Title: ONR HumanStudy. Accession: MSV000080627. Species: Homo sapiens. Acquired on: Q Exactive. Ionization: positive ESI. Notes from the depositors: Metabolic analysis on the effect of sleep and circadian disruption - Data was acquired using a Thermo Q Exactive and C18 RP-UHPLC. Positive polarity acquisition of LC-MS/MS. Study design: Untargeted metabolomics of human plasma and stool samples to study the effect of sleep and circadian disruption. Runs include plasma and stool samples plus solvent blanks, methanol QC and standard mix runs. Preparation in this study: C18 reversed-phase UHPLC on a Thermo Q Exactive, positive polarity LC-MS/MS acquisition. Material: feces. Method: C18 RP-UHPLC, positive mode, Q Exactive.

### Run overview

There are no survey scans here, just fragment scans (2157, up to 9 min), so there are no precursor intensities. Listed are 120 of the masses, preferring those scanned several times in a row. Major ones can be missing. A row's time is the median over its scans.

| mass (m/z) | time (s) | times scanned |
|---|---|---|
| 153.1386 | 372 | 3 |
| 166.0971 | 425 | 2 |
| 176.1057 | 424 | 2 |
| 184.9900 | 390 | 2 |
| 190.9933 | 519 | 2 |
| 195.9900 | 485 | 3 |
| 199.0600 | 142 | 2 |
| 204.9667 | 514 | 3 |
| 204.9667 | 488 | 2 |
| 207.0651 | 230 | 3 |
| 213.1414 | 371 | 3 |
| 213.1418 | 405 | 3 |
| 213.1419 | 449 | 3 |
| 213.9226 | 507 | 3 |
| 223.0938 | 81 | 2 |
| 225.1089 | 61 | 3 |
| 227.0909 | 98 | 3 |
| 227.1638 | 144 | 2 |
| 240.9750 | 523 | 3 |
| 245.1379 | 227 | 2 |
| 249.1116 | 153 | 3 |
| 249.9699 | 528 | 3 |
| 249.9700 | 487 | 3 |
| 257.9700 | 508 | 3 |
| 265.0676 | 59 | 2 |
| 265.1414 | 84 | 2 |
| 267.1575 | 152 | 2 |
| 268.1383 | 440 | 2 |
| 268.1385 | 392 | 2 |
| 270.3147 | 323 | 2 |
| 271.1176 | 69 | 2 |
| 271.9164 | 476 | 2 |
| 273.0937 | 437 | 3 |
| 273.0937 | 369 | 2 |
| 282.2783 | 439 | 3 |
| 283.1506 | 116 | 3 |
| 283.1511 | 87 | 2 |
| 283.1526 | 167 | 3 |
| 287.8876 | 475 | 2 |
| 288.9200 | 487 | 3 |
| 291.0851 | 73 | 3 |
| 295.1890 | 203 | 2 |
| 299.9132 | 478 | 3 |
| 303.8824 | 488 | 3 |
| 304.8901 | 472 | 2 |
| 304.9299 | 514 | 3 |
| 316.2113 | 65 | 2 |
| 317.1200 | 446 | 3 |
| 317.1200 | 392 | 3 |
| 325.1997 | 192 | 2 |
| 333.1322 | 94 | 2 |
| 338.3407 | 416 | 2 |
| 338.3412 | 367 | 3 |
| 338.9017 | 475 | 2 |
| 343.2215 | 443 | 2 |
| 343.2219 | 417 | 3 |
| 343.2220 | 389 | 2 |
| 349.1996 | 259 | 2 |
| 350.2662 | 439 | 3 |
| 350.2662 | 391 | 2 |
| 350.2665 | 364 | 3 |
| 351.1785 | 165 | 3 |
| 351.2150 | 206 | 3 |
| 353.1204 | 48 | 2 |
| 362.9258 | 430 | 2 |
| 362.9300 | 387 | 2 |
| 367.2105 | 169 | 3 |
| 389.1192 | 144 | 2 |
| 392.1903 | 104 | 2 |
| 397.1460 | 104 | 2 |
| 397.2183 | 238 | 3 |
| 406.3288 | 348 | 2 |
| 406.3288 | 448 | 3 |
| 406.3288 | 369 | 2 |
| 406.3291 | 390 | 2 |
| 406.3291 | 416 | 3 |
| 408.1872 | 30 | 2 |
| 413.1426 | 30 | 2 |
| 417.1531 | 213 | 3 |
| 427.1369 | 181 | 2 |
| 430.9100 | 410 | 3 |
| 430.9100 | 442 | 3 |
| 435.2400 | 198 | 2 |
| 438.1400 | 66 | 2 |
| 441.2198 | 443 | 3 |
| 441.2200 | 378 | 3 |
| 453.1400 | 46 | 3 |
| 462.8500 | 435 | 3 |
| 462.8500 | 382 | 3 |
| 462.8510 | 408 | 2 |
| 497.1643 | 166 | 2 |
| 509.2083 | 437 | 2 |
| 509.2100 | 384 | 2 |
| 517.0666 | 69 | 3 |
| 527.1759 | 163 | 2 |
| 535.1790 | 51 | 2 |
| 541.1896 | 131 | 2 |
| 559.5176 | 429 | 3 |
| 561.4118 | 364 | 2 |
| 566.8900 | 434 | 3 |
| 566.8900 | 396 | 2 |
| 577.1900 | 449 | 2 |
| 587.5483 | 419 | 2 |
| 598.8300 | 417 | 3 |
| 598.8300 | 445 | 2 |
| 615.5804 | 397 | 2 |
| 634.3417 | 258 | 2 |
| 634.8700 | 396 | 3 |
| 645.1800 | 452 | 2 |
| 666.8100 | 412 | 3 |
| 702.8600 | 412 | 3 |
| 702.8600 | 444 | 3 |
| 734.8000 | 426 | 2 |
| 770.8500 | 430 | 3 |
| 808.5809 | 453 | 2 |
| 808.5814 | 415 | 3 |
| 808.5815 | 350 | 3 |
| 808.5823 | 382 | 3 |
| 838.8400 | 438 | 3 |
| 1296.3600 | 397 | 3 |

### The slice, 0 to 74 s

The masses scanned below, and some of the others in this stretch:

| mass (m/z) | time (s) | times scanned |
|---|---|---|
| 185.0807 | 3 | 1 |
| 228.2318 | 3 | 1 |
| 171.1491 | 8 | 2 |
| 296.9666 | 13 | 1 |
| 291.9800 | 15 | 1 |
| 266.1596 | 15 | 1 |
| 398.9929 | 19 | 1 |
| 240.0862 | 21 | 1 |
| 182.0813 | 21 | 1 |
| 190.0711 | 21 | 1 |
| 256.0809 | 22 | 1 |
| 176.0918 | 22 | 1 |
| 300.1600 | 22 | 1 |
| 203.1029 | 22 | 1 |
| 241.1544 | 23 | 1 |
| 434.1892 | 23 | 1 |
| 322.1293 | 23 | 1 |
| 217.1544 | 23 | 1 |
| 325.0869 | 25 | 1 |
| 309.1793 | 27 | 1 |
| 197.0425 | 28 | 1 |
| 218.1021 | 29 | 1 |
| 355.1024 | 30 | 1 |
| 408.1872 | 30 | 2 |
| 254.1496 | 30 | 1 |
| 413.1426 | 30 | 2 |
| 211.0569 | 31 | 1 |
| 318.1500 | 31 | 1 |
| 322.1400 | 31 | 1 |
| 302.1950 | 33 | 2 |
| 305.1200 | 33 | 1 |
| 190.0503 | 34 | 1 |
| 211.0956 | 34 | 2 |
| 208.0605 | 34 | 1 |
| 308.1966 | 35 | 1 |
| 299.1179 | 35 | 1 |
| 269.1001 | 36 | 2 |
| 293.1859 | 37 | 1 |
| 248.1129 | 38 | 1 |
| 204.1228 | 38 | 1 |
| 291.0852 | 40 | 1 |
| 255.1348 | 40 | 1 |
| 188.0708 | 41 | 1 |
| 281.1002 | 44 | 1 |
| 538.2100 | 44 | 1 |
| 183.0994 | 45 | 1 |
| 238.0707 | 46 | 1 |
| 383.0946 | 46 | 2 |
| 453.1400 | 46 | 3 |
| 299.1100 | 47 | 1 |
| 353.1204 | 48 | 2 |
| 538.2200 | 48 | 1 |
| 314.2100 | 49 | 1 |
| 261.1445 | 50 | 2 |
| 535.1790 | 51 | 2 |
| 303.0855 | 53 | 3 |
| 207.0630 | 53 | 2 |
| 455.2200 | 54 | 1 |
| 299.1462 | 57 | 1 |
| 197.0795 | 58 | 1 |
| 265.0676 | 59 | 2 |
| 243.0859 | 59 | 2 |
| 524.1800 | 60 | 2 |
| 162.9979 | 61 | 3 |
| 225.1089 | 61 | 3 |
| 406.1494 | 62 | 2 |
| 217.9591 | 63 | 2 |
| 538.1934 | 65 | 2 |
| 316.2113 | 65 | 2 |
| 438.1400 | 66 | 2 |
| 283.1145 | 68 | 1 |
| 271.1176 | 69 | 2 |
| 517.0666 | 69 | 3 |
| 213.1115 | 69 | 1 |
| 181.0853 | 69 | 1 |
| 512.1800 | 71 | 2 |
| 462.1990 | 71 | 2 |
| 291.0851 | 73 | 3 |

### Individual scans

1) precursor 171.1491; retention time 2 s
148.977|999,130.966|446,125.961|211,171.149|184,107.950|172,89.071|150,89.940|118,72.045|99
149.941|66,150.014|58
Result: Ion formula probably C9H19N2O+. Some main peaks are unassigned, so the spectrum may be mixed.

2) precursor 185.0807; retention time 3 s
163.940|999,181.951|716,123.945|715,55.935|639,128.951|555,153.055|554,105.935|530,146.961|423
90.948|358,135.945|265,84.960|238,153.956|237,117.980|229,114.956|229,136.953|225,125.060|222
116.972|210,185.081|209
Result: Reads as inorganic or metal-containing ion.

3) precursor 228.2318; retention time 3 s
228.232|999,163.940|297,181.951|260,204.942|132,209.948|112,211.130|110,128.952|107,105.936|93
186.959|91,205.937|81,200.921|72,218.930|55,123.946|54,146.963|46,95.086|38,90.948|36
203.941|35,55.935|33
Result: Reads as inorganic or metal-containing ion.

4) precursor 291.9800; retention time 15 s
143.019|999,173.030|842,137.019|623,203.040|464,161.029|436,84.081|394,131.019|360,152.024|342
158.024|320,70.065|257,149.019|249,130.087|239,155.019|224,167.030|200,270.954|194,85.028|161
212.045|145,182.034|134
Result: Low-mass fragments fit 85.028 C4H5O2+, 84.081 C5H10N+, 70.065 C4H8N+. Possible markers: 84.081 (lysine or pipecolate immonium), 70.065 (proline immonium).

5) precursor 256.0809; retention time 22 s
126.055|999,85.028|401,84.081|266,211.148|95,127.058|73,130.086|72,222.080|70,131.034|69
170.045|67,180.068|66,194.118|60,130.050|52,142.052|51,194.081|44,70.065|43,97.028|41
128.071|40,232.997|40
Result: Tentative formulas, best first: C11H14NO6+ 0.35. Low-mass fragments fit 130.050 C5H8NO3+, 85.028 C4H5O2+, 84.081 C5H10N+. Possible markers: 84.081 (lysine or pipecolate immonium).

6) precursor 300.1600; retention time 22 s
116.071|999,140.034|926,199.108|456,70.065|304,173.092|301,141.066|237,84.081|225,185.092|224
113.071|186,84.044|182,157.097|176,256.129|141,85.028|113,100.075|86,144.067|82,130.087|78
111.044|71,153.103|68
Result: Low-mass fragments fit 140.034 C6H6NO3+, 116.071 C5H10NO2+, 113.071 C5H9N2O+, 85.028 C4H5O2+, 84.081 C5H10N+, 84.044 C4H6NO+, 70.065 C4H8N+. Possible markers: 84.081 (lysine or pipecolate immonium), 84.044 (glutamate or glutamine fragment), 70.065 (proline immonium).

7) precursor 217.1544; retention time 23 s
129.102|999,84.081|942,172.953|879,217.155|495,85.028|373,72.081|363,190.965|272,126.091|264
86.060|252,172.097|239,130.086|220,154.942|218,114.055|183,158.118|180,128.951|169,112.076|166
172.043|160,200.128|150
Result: Tentatively Lys-C4:0, CCCC(=O)NC(CCCCN)C(=O)O or a related isomer (C10H20N2O3, [M+H]+).
Fragment ions: 72.081 = C4H10N+ | 84.081 = C5H10N+ | 85.028 = C4H5O2+ | 86.060 = C4H8NO+ | 112.076 = C6H10NO+ | 114.055 = C5H8NO2+ | 126.091 = C7H12NO+ | 129.102 = C6H13N2O+ | 130.086 = C6H12NO2+ | 158.118 = C8H16NO2+ | 172.097 = C8H14NO3+ | 200.128 = C10H18NO3+ | 217.155 = precursor
Candidates for C10H20N2O3 [M+H]+, with the chance of each: Lys-C4:0, CCCC(=O)NC(CCCCN)C(=O)O 0.29 | something else 0.71

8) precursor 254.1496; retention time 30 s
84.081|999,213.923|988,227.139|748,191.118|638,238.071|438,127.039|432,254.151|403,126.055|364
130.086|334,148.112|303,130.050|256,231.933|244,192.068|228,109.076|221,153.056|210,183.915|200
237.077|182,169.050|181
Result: Ion formula probably C12H20N3O3+. This ion alone may not settle the call.
Fragment ions: 84.081 = C5H10N+ | 109.076 = C6H9N2+ | 126.055 = C6H8NO2+ | 127.039 = C6H7O3+ | 130.050 = C5H8NO3+ | 130.086 = C6H12NO2+ | 148.112 = C10H14N+ | 191.118 = C11H15N2O+ | 227.139 = C11H19N2O3+ | 254.151 = precursor

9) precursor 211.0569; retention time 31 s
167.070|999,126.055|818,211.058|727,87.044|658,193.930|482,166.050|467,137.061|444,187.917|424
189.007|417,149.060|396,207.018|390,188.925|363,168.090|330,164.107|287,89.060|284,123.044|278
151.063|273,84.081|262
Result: Low-mass fragments fit 89.060 C4H9O2+, 87.044 C4H7O2+. Possible markers: 89.060 (polyethylene glycol unit).

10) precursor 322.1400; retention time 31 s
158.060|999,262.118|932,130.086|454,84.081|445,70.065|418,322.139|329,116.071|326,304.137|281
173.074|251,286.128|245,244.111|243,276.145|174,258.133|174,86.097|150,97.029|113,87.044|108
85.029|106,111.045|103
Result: Tentative formulas, best first: C15H20N3O5+ 0.44. Mass differences fit C2H4O2 to 262.118. Low-mass fragments fit 116.071 C5H10NO2+, 111.045 C6H7O2+, 87.044 C4H7O2+, 86.097 C5H12N+, 85.029 C4H5O2+, 84.081 C5H10N+, 70.065 C4H8N+. Possible markers: 84.081 (lysine or pipecolate immonium), 70.065 (proline immonium).

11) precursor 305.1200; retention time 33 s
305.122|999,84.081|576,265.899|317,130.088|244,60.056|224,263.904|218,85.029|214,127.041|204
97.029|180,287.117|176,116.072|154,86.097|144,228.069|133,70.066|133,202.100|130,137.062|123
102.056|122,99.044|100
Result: Low-mass fragments fit 116.072 C5H10NO2+, 102.056 C4H8NO2+, 97.029 C5H5O2+, 86.097 C5H12N+, 85.029 C4H5O2+, 84.081 C5H10N+, 70.066 C4H8N+. Possible markers: 86.097 (leucine or isoleucine immonium), 84.081 (lysine or pipecolate immonium), 70.066 (proline immonium).

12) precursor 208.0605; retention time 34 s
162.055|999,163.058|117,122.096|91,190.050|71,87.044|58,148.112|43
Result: C10H10NO4+; most likely C10H9NO4 as [M+H]+. No structure assigned.
Fragment ions: 87.044 = C4H7O2+ | 162.055 = C9H8NO2+ | 190.050 = C10H8NO3+

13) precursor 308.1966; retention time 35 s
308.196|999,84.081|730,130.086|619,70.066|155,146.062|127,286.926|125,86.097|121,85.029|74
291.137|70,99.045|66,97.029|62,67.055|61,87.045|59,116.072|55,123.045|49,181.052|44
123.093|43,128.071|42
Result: C16H26N3O3+; most likely C16H25N3O3 as [M+H]+. No structure assigned.
Fragment ions: 67.055 = C5H7+ | 70.066 = C4H8N+ | 84.081 = C5H10N+ | 85.029 = C4H5O2+ | 86.097 = C5H12N+ | 87.045 = C4H7O2+ | 97.029 = C5H5O2+ | 99.045 = C5H7O2+ | 116.072 = C5H10NO2+ | 123.045 = C7H7O2+ | 123.093 = C7H11N2+ | 128.071 = C6H10NO2+ | 130.086 = C6H12NO2+ | 308.196 = precursor

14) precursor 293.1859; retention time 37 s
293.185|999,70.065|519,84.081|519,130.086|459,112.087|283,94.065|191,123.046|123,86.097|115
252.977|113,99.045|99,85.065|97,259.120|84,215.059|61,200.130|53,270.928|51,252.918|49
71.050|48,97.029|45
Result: C16H25N2O3+; most likely C16H24N2O3 as [M+H]+. No structure assigned.
Fragment ions: 70.065 = C4H8N+ | 71.050 = C4H7O+ | 84.081 = C5H10N+ | 85.065 = C5H9O+ | 86.097 = C5H12N+ | 94.065 = C6H8N+ | 97.029 = C5H5O2+ | 99.045 = C5H7O2+ | 130.086 = C6H12NO2+ | 293.185 = precursor

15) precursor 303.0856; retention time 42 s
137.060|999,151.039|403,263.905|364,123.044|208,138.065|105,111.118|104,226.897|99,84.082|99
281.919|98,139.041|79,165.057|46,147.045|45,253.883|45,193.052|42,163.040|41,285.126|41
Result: C16H15O6+; most likely C16H14O6 as [M+H]+. No structure assigned.
Fragment ions: 123.044 = C7H7O2+ | 137.060 = C8H9O2+ | 147.045 = C9H7O2+ | 151.039 = C8H7O3+ | 163.040 = C9H7O3+

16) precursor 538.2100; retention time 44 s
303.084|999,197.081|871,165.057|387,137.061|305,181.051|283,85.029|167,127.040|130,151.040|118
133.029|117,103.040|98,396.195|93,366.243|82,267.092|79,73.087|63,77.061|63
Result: The ion is C22H36NO14+. A better scan would help confirm this.
Fragment ions: 77.061 = C3H9O2+ | 85.029 = C4H5O2+ | 103.040 = C4H7O3+ | 127.040 = C6H7O3+ | 133.029 = C8H5O2+ | 181.051 = C9H9O4+ | 197.081 = C10H13O4+

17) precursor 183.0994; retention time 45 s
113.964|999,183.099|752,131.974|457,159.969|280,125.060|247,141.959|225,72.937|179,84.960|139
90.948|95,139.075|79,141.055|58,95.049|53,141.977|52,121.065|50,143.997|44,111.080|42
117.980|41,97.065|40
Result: Reads as inorganic or metal-containing ion.

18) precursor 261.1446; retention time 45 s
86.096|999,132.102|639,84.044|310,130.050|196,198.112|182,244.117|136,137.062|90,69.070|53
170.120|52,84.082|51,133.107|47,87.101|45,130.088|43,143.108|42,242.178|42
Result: [M+H]+ of C11H20N2O5. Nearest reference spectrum gamma-Glutamylleucine, CC(C)CC(N=C(O)CCC(N)C(=O)O)C(=O)O; the fit is partial, so an isomer is as likely. Compound class: Carboxylic acids and derivatives.
Fragment ions: 84.044 = C4H6NO+ | 86.096 = C5H12N+ | 130.050 = C5H8NO3+ | 132.102 = C6H14NO2+ | 198.112 = C10H16NO3+ | 244.117 = C11H18NO5+

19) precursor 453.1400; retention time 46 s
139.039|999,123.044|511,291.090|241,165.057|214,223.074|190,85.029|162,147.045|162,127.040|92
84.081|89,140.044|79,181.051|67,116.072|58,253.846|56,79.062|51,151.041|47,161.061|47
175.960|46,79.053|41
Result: C21H25O11+; most likely C21H24O11 as [M+H]+. No structure assigned. Likely class: Flavonoids.
Fragment ions: 85.029 = C4H5O2+ | 123.044 = C7H7O2+ | 127.040 = C6H7O3+ | 139.039 = C7H7O3+ | 147.045 = C9H7O2+ | 161.061 = C10H9O2+ | 223.074 = C15H11O2+
Candidates for C21H24O11 [M+H]+, with the chance of each: Catechin 7-O-glucopyranoside, OCC1OC(Oc2cc(O)c3c(c2)OC(c2ccc(O)c(O)c2)C(O)C3)C(O)C(O)C1O 0.50 | Catechin-5-O-glucoside, OCC1OC(Oc2cc(O)cc3c2CC(O)C(c2ccc(O)c(O)c2)O3)C(O)C(O)C1O 0.17 | Catechin 4'-O-glucopyranoside, OCC1OC(Oc2ccc(C3Oc4cc(O)cc(O)c4CC3O)cc2O)C(O)C(O)C1O 0.07 | Catechin 3'-glucoside, OCC1OC(Oc2cc(C3Oc4cc(O)cc(O)c4CC3O)ccc2O)C(O)C(O)C1O 0.05 | something else 0.21

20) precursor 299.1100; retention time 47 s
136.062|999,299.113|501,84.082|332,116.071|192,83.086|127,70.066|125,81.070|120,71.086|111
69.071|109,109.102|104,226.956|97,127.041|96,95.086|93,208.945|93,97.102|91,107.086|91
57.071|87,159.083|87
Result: Low-mass fragments fit 116.071 C5H10NO2+, 109.102 C8H13+, 107.086 C8H11+, 97.102 C7H13+, 95.086 C7H11+, 84.082 C5H10N+, 83.086 C6H11+, 81.070 C6H9+, 71.086 C5H11+, 70.066 C4H8N+, 69.071 C5H9+, 57.071 C4H9+. Possible markers: 84.082 (lysine or pipecolate immonium).

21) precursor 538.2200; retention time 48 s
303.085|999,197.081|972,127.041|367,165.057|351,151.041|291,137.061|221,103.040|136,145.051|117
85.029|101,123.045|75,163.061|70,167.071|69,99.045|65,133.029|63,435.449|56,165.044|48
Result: Low-mass fragments fit 123.045 C7H7O2+, 85.029 C4H5O2+.

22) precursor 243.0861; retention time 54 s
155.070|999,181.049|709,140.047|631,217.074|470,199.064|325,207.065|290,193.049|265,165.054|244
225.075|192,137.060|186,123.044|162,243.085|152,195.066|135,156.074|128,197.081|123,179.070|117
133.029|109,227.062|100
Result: C11H15O6+; most likely C11H14O6 as [M+H]+. No structure assigned. Likely class: Organooxygen compounds.
Fragment ions: 123.044 = C7H7O2+ | 133.029 = C8H5O2+ | 137.060 = C8H9O2+ | 155.070 = C8H11O3+ | 165.054 = C9H9O3+ | 179.070 = C10H11O3+ | 181.049 = C9H9O4+ | 193.049 = C10H9O4+ | 195.066 = C10H11O4+ | 197.081 = C10H13O4+ | 207.065 = C11H11O4+ | 225.075 = C11H13O5+ | 243.085 = precursor
Candidates for C11H14O6 [M+H]+, with the chance of each: 2,3-dihydroxy-1-(4-hydroxy-3,5-dimethoxyphenyl)propan-1-one, COc1cc(C(=O)C(O)CO)cc(OC)c1O 0.48 | methyl 2-hydroxy-2-(4-hydroxy-3,5-dimethoxyphenyl)acetate, COC(=O)C(O)c1cc(OC)c(O)c(OC)c1 0.04 | something else 0.48

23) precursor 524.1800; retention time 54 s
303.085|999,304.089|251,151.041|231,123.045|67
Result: The ion is C24H30NO12+.
Fragment ions: 123.045 = C7H7O2+ | 303.085 = C16H15O6+

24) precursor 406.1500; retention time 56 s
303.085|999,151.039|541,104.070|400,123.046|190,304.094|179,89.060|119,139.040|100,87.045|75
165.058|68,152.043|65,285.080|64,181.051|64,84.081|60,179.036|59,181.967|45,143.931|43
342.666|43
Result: C20H24NO8+; most likely C20H23NO8 as [M+H]+. No structure assigned. Likely class: Flavonoids.
Fragment ions: 84.081 = C5H10N+ | 87.045 = C4H7O2+ | 89.060 = C4H9O2+ | 104.070 = C4H10NO2+ | 139.040 = C7H7O3+ | 151.039 = C8H7O3+ | 181.051 = C9H9O4+ | 303.085 = C16H15O6+
Candidates for C20H23NO8 [M+H]+, with the chance of each: O=C(O)CCCNCc1c(O)cc(O)c2c1OC(c1ccc(O)c(O)c1)C(O)C2 (in silico) 0.20 | something else 0.80

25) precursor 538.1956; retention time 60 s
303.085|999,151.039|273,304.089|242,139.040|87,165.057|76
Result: Tentative formulas, best first: C25H32NO12+ 0.10.

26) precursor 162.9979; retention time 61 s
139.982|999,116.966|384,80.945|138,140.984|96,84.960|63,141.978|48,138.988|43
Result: Reads as inorganic or metal-containing ion.

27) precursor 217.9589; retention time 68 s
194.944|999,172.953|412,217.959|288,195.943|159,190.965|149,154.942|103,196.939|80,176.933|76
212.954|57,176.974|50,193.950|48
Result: Reads as inorganic or metal-containing ion.

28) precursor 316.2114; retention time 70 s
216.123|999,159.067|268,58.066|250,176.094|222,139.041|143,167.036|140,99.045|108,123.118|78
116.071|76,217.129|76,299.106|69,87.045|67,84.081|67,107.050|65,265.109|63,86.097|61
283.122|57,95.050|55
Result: Tentative formulas, best first: C16H30NO5+ 0.63. The first would be C16H29NO5 as [M+H]+. If C16H30NO5+: assigned product ions: 216.123 C10H18NO4+, 123.118 C9H15+, 116.071 C5H10NO2+, 107.050 C7H7O+, 99.045 C5H7O2+, 95.050 C6H7O+, 87.045 C4H7O2+, 86.097 C5H12N+, 84.081 C5H10N+, 58.066 C3H8N+.

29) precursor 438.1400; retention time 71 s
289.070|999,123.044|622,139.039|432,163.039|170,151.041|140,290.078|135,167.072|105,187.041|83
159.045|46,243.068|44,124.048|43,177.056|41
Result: C20H24NO10+; most likely C20H20O10 as [M+NH4]+. No structure assigned. Likely class: Flavonoids.
Fragment ions: 123.044 = C7H7O2+ | 139.039 = C7H7O3+ | 159.045 = C10H7O2+ | 163.039 = C9H7O3+ | 289.070 = C15H13O6+

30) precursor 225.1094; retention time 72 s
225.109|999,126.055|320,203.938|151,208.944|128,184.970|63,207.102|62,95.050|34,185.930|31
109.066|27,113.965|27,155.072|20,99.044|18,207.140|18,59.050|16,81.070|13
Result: Ion formula probably C10H18NaO4+. A better scan would help confirm this.

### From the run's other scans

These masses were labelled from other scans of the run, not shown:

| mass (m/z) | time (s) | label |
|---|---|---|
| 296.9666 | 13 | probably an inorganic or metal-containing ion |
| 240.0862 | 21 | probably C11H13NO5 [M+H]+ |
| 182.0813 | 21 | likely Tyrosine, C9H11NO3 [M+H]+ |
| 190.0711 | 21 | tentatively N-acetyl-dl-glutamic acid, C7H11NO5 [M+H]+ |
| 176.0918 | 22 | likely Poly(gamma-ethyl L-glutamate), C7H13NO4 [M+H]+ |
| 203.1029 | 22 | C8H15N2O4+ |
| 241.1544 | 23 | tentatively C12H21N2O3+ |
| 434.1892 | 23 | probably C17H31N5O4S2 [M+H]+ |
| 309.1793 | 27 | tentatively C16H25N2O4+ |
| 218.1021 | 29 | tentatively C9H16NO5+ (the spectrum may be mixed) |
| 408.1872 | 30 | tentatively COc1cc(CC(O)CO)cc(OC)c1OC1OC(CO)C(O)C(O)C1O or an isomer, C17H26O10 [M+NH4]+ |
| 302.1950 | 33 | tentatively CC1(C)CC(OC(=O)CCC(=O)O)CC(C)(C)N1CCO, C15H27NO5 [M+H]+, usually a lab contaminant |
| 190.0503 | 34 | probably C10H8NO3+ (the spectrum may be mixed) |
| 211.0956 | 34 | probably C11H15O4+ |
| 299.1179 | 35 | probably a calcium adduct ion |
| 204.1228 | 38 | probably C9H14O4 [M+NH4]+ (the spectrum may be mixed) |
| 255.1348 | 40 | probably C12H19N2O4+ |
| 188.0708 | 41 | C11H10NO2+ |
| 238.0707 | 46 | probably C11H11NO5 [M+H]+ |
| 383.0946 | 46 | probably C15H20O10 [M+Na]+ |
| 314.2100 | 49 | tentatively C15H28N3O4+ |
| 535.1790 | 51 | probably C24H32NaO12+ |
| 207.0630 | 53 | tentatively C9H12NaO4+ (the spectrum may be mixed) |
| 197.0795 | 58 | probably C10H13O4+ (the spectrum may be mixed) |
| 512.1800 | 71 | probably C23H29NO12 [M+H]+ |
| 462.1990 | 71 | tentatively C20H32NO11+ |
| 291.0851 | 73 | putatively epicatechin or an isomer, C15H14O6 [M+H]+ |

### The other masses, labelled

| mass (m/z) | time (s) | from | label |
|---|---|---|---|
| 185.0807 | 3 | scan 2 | probably an inorganic or metal-containing ion |
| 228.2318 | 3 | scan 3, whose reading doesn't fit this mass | unassigned |
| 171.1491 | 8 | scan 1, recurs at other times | tentatively C9H19N2O+ (the spectrum may be mixed) (perhaps background, or a peak's tail) |
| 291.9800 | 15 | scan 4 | unassigned |
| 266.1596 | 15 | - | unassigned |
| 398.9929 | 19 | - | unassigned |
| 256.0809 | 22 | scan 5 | unassigned |
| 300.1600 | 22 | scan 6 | unassigned |
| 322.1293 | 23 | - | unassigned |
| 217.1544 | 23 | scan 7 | tentatively Lys-C4:0 or an isomer, C10H20N2O3 [M+H]+ |
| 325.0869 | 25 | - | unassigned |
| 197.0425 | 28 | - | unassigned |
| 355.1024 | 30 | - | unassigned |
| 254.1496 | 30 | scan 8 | tentatively C12H20N3O3+ |
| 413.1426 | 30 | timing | probably [M+Na]+ of the molecule that gives 408.1872 (tentatively COc1cc(CC(O)CO)cc(OC)c1OC1OC(CO)C(O)C(O)C1O or an isomer) |
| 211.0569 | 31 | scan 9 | unassigned |
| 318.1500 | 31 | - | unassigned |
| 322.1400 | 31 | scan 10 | unassigned |
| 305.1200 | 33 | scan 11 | unassigned |
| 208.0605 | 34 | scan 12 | probably C10H9NO4 [M+H]+ |
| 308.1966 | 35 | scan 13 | probably C16H25N3O3 [M+H]+ |
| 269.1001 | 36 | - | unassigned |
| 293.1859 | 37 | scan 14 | probably C16H24N2O3 [M+H]+ |
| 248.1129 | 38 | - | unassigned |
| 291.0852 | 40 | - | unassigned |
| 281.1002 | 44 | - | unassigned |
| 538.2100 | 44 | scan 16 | probably C22H36NO14+ |
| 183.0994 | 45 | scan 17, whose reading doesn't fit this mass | unassigned |
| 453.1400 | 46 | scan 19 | probably C21H24O11 [M+H]+ |
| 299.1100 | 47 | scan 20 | unassigned |
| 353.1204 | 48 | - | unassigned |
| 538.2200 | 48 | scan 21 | unassigned |
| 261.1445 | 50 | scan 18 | tentatively gamma-Glutamylleucine or an isomer, C11H20N2O5 [M+H]+ |
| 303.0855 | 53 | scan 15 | probably C16H14O6 [M+H]+ |
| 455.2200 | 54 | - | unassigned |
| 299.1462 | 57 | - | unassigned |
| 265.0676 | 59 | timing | probably [M+Na]+ of the molecule that gives 243.0859 (C11H14O6) |
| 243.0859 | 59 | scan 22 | probably C11H14O6 [M+H]+ |
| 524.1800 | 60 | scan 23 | C24H30NO12+ |
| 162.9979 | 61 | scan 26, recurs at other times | probably an inorganic or metal-containing ion (perhaps background, or a peak's tail) |
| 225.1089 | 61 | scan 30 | tentatively C10H18NaO4+ |
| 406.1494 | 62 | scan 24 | probably C20H23NO8 [M+H]+ |
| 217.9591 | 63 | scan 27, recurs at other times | probably an inorganic or metal-containing ion (perhaps background, or a peak's tail) |
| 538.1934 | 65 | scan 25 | unassigned |
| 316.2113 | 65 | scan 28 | unassigned |
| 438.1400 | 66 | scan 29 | probably C20H20O10 [M+NH4]+ |
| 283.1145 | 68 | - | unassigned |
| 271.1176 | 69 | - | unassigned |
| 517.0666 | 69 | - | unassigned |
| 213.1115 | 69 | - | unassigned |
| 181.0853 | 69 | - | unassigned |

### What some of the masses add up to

- At 30 s, 2 masses probably come from one molecule, tentatively COc1cc(CC(O)CO)cc(OC)c1OC1OC(CO)C(O)C(O)C1O or an isomer (C17H26O10): 408.1872 [M+NH4]+ and 413.1426 [M+Na]+.
- At 59 s, 2 masses probably come from one molecule, C11H14O6: 243.0859 [M+H]+ and 265.0676 [M+Na]+.